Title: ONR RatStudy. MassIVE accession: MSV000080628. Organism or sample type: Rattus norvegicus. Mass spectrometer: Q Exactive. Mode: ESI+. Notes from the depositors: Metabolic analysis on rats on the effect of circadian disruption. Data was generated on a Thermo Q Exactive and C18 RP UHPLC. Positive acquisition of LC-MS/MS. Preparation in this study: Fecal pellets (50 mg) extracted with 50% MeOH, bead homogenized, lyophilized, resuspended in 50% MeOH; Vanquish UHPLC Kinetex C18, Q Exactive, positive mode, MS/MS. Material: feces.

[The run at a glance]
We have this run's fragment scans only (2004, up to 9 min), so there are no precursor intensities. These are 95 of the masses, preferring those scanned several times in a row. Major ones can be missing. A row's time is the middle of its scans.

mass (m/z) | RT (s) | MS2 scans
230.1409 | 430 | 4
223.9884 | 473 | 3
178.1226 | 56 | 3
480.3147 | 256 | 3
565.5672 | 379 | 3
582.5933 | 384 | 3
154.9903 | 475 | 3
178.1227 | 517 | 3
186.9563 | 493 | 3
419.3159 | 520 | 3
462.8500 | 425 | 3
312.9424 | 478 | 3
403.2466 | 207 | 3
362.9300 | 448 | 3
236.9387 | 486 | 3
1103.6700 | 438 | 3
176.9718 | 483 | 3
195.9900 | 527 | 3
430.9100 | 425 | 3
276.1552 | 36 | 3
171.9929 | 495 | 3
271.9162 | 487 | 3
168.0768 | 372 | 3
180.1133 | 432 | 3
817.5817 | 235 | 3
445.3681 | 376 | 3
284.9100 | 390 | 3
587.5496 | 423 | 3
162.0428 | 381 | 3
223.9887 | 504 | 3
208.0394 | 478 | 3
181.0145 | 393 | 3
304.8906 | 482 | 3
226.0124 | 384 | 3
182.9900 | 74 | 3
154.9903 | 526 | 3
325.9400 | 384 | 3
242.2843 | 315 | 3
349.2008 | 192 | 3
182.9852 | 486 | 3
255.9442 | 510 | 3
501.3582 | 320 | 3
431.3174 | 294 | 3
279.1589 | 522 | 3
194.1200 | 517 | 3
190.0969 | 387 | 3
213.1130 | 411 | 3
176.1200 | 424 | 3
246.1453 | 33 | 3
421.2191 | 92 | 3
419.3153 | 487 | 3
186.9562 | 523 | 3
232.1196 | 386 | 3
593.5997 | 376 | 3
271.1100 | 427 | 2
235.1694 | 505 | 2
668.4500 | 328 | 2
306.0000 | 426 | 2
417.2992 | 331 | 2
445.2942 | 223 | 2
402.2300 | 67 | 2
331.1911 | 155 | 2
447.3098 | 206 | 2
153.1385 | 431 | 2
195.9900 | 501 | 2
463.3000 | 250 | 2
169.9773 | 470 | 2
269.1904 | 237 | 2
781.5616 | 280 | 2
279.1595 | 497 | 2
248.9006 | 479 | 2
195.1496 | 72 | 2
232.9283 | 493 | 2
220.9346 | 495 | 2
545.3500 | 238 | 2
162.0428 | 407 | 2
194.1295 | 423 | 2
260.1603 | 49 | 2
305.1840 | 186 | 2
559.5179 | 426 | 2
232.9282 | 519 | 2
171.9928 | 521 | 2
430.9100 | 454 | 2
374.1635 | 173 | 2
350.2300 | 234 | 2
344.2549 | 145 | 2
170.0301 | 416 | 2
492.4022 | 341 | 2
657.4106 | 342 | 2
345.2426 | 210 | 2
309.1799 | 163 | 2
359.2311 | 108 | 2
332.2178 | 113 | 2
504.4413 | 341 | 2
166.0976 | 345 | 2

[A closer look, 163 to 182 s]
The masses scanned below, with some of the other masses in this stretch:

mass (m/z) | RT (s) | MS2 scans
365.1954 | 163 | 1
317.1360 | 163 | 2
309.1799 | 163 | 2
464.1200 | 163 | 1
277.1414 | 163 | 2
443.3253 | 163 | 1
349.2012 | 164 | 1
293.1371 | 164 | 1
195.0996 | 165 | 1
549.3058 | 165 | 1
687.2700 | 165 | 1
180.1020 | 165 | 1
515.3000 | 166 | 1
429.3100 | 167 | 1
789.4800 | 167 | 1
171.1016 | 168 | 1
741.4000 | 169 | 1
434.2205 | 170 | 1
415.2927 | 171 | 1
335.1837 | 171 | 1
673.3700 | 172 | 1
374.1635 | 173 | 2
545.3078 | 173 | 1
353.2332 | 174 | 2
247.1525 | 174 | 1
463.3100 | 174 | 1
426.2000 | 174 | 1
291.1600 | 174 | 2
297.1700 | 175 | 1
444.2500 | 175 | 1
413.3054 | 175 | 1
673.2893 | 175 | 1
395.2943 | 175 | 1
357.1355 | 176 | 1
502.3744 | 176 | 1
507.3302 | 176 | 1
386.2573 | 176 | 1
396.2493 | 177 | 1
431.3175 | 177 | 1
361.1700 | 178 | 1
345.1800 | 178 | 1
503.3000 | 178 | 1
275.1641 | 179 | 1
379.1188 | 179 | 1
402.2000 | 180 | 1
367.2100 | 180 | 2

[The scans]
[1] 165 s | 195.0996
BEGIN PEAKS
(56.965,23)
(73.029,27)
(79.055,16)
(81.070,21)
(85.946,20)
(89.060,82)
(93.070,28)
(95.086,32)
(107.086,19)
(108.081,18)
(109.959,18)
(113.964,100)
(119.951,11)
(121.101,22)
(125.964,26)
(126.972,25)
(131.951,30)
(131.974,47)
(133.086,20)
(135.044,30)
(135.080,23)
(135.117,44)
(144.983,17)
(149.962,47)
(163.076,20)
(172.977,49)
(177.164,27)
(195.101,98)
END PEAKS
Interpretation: Fragments with one fitting formula: 121.101 C9H13+, 107.086 C8H11+, 95.086 C7H11+, 93.070 C7H9+, 89.060 C4H9O2+, 81.070 C6H9+, 73.029 C3H5O2+. No formula scored well. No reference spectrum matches.

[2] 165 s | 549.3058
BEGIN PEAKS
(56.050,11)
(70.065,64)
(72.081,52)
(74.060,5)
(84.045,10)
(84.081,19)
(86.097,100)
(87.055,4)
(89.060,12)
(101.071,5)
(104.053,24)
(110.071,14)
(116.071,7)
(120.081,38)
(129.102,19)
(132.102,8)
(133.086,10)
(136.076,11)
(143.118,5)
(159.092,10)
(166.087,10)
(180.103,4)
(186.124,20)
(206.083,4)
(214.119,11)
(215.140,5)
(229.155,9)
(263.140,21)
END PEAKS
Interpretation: Fragments with one fitting formula: 159.092 C10H11N2+, 120.081 C8H10N+, 116.071 C5H10NO2+, 101.071 C4H9N2O+, 89.060 C4H9O2+, 86.097 C5H12N+, 84.081 C5H10N+, 84.045 C4H6NO+, 72.081 C4H10N+, 70.065 C4H8N+, 56.050 C3H6N+. No formula scored well. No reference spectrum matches.

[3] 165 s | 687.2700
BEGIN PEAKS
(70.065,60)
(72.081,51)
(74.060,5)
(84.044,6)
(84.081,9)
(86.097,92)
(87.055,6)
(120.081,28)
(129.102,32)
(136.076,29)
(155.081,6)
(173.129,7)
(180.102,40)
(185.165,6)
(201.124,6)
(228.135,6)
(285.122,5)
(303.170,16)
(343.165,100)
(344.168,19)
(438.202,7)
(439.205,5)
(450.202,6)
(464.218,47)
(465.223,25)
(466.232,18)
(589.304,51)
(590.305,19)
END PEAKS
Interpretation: Fragments with one fitting formula: 120.081 C8H10N+, 87.055 C3H7N2O+, 86.097 C5H12N+, 84.081 C5H10N+, 84.044 C4H6NO+, 74.060 C3H8NO+, 72.081 C4H10N+, 70.065 C4H8N+. No formula scored well. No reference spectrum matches.

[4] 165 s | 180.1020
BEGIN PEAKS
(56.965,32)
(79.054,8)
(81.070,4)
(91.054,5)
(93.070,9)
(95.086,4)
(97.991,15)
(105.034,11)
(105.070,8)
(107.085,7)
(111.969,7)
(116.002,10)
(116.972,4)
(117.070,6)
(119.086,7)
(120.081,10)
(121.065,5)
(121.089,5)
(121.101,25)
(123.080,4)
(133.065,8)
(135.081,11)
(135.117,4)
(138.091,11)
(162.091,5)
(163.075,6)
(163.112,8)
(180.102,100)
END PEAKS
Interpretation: Likely formula C10H13NO2 ([M+H]+, ion C10H14NO2+). (p = 0.77).
Peaks: 79.054 = C6H7+; 81.070 = C6H9+ loss of C4H5NO2; 91.054 = C7H7+ loss of C3H7NO2; 93.070 = C7H9+ loss of C3H5NO2; 95.086 = C7H11+ loss of C3H3NO2; 105.034 = C7H5O+ loss of C3H9NO; 105.070 = C8H9+ loss of C2H5NO2; 107.085 = C8H11+ loss of C2H3NO2; 117.070 = C9H9+ loss of CH5NO2; 119.086 = C9H11+ loss of CH3NO2; 120.081 = C8H10N+ loss of C2H4O2; 121.065 = C8H9O+ loss of C2H5NO; 121.089 = C8H11N+•; 121.101 = C9H13+ loss of CHNO2; 123.080 = C8H11O+ loss of C2H3NO; 133.065 = C9H9O+ loss of CH5NO; 135.081 = C9H11O+ loss of CH3NO; 138.091 = C8H12NO+ loss of C2H2O; 162.091 = C10H12NO+ loss of H2O; 163.075 = C10H11O2+ loss of NH3; 180.102 = C10H14NO2+ (precursor)

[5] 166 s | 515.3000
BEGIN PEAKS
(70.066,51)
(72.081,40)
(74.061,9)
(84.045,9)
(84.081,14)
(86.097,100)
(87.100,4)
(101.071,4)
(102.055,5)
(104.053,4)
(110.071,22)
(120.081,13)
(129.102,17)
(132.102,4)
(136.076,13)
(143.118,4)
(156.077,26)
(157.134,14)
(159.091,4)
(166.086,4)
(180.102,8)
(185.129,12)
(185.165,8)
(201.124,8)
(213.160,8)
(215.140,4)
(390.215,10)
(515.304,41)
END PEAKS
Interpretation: Fragments with one fitting formula: 120.081 C8H10N+, 86.097 C5H12N+, 84.081 C5H10N+, 84.045 C4H6NO+, 74.061 C3H8NO+, 72.081 C4H10N+, 70.066 C4H8N+. No formula scored well. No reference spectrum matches.

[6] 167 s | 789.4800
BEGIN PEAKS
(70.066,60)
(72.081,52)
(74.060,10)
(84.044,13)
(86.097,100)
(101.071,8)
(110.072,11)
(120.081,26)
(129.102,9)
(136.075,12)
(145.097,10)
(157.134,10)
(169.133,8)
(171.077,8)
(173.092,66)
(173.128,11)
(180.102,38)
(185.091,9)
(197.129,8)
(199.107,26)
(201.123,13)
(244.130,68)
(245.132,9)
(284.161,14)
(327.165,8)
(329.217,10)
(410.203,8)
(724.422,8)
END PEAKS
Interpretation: Fragments with one fitting formula: 157.134 C8H17N2O+, 145.097 C6H13N2O2+, 120.081 C8H10N+, 101.071 C4H9N2O+, 86.097 C5H12N+, 84.044 C4H6NO+, 74.060 C3H8NO+, 72.081 C4H10N+, 70.066 C4H8N+. No formula scored well. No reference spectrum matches.

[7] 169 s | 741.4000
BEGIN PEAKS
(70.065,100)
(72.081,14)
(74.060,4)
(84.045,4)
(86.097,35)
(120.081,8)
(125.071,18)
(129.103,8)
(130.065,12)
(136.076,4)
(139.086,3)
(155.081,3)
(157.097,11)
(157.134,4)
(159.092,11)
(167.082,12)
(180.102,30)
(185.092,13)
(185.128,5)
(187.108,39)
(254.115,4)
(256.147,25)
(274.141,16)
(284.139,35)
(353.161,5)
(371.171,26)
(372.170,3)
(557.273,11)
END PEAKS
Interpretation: Fragments with one fitting formula: 159.092 C10H11N2+, 130.065 C9H8N+, 120.081 C8H10N+, 86.097 C5H12N+, 72.081 C4H10N+, 70.065 C4H8N+. No formula scored well. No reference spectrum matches.

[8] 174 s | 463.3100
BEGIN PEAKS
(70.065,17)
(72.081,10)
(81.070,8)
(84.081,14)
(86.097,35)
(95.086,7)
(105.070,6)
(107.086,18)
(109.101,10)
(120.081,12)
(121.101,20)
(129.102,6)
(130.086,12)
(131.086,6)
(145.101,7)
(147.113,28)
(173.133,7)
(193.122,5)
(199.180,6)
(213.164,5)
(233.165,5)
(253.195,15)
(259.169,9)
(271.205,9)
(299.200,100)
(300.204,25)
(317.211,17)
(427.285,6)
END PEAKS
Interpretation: Fragments with one fitting formula: 173.133 C13H17+, 147.113 C6H15N2O2+, 145.101 C11H13+, 131.086 C10H11+, 121.101 C9H13+, 120.081 C8H10N+, 109.101 C8H13+, 107.086 C8H11+, 105.070 C8H9+, 95.086 C7H11+, 86.097 C5H12N+, 84.081 C5H10N+, 81.070 C6H9+, 72.081 C4H10N+, 70.065 C4H8N+. Candidate ion formulas, none certain: C25H43N4O2S+, score 0.14. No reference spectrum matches.

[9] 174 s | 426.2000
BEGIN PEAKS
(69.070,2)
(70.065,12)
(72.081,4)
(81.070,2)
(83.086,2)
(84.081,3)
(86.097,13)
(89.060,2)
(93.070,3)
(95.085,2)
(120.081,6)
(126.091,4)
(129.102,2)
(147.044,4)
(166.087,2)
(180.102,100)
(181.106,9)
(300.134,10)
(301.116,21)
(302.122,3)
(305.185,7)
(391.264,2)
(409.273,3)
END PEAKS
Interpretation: Fragments with one fitting formula: 120.081 C8H10N+, 86.097 C5H12N+, 70.065 C4H8N+. No formula scored well. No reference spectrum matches.

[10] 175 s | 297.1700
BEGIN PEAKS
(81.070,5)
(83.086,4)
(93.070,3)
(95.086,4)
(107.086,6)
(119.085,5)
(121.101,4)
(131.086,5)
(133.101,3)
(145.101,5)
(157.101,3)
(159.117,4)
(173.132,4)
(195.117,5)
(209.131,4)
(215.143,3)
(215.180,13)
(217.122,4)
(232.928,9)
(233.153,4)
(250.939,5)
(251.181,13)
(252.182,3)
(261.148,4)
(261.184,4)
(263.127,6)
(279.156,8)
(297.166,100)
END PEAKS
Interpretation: Precursor loses 2 H2O to 261.148, CH2O2 + H2O to 233.153. Fragments with one fitting formula: 173.132 C13H17+, 159.117 C12H15+, 145.101 C11H13+, 133.101 C10H13+, 131.086 C10H11+, 121.101 C9H13+, 119.085 C9H11+, 107.086 C8H11+, 95.086 C7H11+, 93.070 C7H9+, 83.086 C6H11+, 81.070 C6H9+. No formula scored well. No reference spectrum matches.

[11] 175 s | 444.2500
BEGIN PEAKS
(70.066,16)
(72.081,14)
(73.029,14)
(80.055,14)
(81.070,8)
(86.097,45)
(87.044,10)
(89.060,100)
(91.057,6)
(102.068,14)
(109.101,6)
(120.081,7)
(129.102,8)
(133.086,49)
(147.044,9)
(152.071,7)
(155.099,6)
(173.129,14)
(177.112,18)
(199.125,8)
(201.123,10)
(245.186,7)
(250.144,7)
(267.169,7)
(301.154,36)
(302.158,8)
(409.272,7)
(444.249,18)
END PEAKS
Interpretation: Tentative composition C24H34N3O5+. A better scan would help confirm this. (p = 0.85).
Peaks: 70.066 = C4H8N+; 72.081 = C4H10N+; 73.029 = C3H5O2+; 81.070 = C6H9+; 86.097 = C5H12N+; 87.044 = C4H7O2+; 109.101 = C8H13+; 120.081 = C8H10N+; 129.102 = C6H13N2O+; 147.044 = C9H7O2+; 152.071 = C8H10NO2+; 173.129 = C8H17N2O2+; 201.123 = C9H17N2O3+; 245.186 = C12H25N2O3+; 250.144 = C14H20NO3+; 267.169 = C14H23N2O3+; 301.154 = C17H21N2O3+; 444.249 = C24H34N3O5+ (precursor)

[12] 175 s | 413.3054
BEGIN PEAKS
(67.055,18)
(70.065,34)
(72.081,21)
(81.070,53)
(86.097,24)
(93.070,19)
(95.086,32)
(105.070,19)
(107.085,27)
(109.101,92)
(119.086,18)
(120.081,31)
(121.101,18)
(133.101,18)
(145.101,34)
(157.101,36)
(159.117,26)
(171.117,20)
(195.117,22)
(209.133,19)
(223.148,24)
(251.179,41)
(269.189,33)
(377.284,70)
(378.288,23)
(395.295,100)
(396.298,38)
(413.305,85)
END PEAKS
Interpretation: Precursor loses H2O to 395.295, 2 H2O to 377.284. Fragments with one fitting formula: 171.117 C13H15+, 159.117 C12H15+, 157.101 C12H13+, 145.101 C11H13+, 133.101 C10H13+, 121.101 C9H13+, 120.081 C8H10N+, 119.086 C9H11+, 109.101 C8H13+, 107.085 C8H11+, 105.070 C8H9+, 95.086 C7H11+, 93.070 C7H9+, 86.097 C5H12N+, 81.070 C6H9+, 72.081 C4H10N+, 70.065 C4H8N+, 67.055 C5H7+. No formula scored well. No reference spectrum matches.

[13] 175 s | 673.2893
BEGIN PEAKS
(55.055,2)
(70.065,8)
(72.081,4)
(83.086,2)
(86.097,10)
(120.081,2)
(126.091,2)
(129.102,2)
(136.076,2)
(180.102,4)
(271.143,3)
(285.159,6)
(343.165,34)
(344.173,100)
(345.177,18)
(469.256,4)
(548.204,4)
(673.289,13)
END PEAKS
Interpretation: Fragments with one fitting formula: 86.097 C5H12N+, 70.065 C4H8N+. No formula scored well. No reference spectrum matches.

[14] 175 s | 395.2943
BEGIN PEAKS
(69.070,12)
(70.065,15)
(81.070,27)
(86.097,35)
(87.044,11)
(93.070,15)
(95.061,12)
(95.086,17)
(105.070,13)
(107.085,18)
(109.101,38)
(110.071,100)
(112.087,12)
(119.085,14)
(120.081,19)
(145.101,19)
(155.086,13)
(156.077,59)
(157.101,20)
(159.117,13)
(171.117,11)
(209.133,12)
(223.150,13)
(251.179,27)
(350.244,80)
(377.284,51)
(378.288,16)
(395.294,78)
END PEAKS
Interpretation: Precursor loses H2O to 377.284. Fragments with one fitting formula: 171.117 C13H15+, 159.117 C12H15+, 157.101 C12H13+, 155.086 C12H11+, 145.101 C11H13+, 120.081 C8H10N+, 119.085 C9H11+, 109.101 C8H13+, 107.085 C8H11+, 105.070 C8H9+, 95.086 C7H11+, 95.061 C5H7N2+, 93.070 C7H9+, 87.044 C4H7O2+, 86.097 C5H12N+, 81.070 C6H9+, 70.065 C4H8N+, 69.070 C5H9+. No formula scored well. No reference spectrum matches.

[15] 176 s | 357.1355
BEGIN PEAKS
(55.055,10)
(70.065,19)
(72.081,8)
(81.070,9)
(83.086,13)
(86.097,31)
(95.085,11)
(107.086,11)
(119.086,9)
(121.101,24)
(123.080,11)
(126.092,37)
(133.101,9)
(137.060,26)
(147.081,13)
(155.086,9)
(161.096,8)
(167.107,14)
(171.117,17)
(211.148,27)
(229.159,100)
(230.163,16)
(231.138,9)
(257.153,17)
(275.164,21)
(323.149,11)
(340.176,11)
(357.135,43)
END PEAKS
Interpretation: Precursor loses H2S to 323.149. Fragments with one fitting formula: 171.117 C13H15+, 155.086 C12H11+, 133.101 C10H13+, 121.101 C9H13+, 119.086 C9H11+, 107.086 C8H11+, 95.085 C7H11+, 86.097 C5H12N+, 83.086 C6H11+, 81.070 C6H9+, 72.081 C4H10N+, 70.065 C4H8N+, 55.055 C4H7+. No formula scored well. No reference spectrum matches.

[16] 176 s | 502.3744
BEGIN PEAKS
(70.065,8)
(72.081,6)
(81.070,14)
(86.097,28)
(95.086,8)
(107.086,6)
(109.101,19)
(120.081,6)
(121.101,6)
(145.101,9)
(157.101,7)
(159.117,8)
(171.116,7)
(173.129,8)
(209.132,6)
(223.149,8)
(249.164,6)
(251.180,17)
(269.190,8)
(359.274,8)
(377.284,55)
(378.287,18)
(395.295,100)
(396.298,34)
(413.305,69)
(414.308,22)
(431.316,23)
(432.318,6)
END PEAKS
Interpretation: Composition C27H52NO7+; not identified further. (p = 0.98). Class: Steroids and steroid derivatives.
Peaks: 81.070 = C6H9+; 95.086 = C7H11+; 107.086 = C8H11+; 109.101 = C8H13+; 121.101 = C9H13+; 145.101 = C11H13+; 157.101 = C12H13+; 159.117 = C12H15+; 209.132 = C16H17+; 223.149 = C17H19+; 249.164 = C19H21+; 251.180 = C19H23+; 269.190 = C19H25O+; 413.305 = C27H41O3+; 431.316 = C27H43O4+

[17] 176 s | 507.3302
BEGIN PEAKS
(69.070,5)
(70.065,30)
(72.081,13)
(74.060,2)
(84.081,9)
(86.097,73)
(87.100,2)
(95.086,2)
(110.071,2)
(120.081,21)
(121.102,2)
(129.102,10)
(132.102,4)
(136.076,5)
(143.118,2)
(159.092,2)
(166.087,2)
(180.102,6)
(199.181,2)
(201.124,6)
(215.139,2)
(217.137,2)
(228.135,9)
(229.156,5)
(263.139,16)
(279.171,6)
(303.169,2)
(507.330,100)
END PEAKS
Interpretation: Fragments with one fitting formula: 120.081 C8H10N+, 86.097 C5H12N+, 84.081 C5H10N+, 72.081 C4H10N+, 70.065 C4H8N+, 69.070 C5H9+. No formula scored well. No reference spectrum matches.

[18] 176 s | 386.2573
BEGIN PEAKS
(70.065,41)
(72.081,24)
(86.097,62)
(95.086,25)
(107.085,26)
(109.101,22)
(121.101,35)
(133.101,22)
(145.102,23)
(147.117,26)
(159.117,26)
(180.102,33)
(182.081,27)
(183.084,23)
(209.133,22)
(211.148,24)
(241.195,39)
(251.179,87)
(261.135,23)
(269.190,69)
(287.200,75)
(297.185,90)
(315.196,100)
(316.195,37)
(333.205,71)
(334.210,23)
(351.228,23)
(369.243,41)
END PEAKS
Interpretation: Fragments with one fitting formula: 159.117 C12H15+, 147.117 C11H15+, 145.102 C11H13+, 133.101 C10H13+, 121.101 C9H13+, 109.101 C8H13+, 107.085 C8H11+, 95.086 C7H11+, 86.097 C5H12N+, 72.081 C4H10N+, 70.065 C4H8N+. No formula scored well. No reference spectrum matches.

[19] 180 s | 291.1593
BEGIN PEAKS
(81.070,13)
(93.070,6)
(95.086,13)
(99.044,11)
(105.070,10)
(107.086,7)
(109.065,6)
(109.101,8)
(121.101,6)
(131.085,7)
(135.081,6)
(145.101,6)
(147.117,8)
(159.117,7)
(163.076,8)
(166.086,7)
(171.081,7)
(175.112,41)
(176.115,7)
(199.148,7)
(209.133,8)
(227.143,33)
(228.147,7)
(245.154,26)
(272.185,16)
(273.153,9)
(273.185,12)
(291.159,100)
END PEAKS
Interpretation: Tentative composition C17H23O4+. (p = 0.72).
Peaks: 81.070 = C6H9+; 93.070 = C7H9+; 95.086 = C7H11+; 99.044 = C5H7O2+; 105.070 = C8H9+; 107.086 = C8H11+; 109.065 = C7H9O+; 109.101 = C8H13+; 121.101 = C9H13+; 131.085 = C10H11+; 135.081 = C9H11O+; 145.101 = C11H13+; 147.117 = C11H15+; 159.117 = C12H15+; 163.076 = C10H11O2+; 171.081 = C12H11O+; 175.112 = C12H15O+; 199.148 = C15H19+ loss of C2H4O4; 209.133 = C16H17+; 227.143 = C16H19O+ loss of CH2O2 + H2O; 245.154 = C16H21O2+ loss of CH2O2; 291.159 = C17H23O4+ (precursor)

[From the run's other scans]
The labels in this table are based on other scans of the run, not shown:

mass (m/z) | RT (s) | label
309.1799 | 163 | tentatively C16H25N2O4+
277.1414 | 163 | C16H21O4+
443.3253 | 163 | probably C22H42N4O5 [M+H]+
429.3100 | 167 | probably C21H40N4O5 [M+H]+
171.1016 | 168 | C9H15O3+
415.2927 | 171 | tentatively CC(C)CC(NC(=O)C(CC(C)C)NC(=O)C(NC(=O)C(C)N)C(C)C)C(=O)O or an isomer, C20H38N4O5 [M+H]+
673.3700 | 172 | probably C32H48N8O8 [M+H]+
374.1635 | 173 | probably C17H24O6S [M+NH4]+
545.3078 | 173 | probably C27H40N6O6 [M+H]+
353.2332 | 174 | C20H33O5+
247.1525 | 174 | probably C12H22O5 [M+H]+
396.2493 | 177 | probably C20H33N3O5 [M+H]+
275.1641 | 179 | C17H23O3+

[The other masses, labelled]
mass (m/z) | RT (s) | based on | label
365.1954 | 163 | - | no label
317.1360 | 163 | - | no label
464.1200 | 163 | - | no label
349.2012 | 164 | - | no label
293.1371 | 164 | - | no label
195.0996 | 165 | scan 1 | no label
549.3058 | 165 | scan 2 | no label
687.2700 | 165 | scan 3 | no label
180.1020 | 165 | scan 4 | probably C10H13NO2 [M+H]+
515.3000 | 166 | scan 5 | no label
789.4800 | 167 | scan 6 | no label
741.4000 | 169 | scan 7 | no label
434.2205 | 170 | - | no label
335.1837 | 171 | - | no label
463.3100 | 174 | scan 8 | no label
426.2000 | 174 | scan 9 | no label
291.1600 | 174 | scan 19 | tentatively C17H23O4+
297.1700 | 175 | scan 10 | no label
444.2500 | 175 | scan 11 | tentatively C24H34N3O5+
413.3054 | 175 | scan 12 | no label
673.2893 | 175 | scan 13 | no label
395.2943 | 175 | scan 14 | no label
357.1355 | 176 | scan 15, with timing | probably [M+H]+ of the molecule that gives 374.1635 (C17H24O6S)
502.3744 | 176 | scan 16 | C27H52NO7+
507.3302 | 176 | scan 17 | no label
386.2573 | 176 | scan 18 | no label
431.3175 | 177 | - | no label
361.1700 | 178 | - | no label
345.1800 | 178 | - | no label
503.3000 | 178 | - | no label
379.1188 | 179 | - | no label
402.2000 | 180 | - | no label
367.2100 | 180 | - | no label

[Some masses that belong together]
- At 173 s, 2 masses probably come from one molecule, C17H24O6S: 374.1635 [M+NH4]+ and 357.1355 [M+H]+.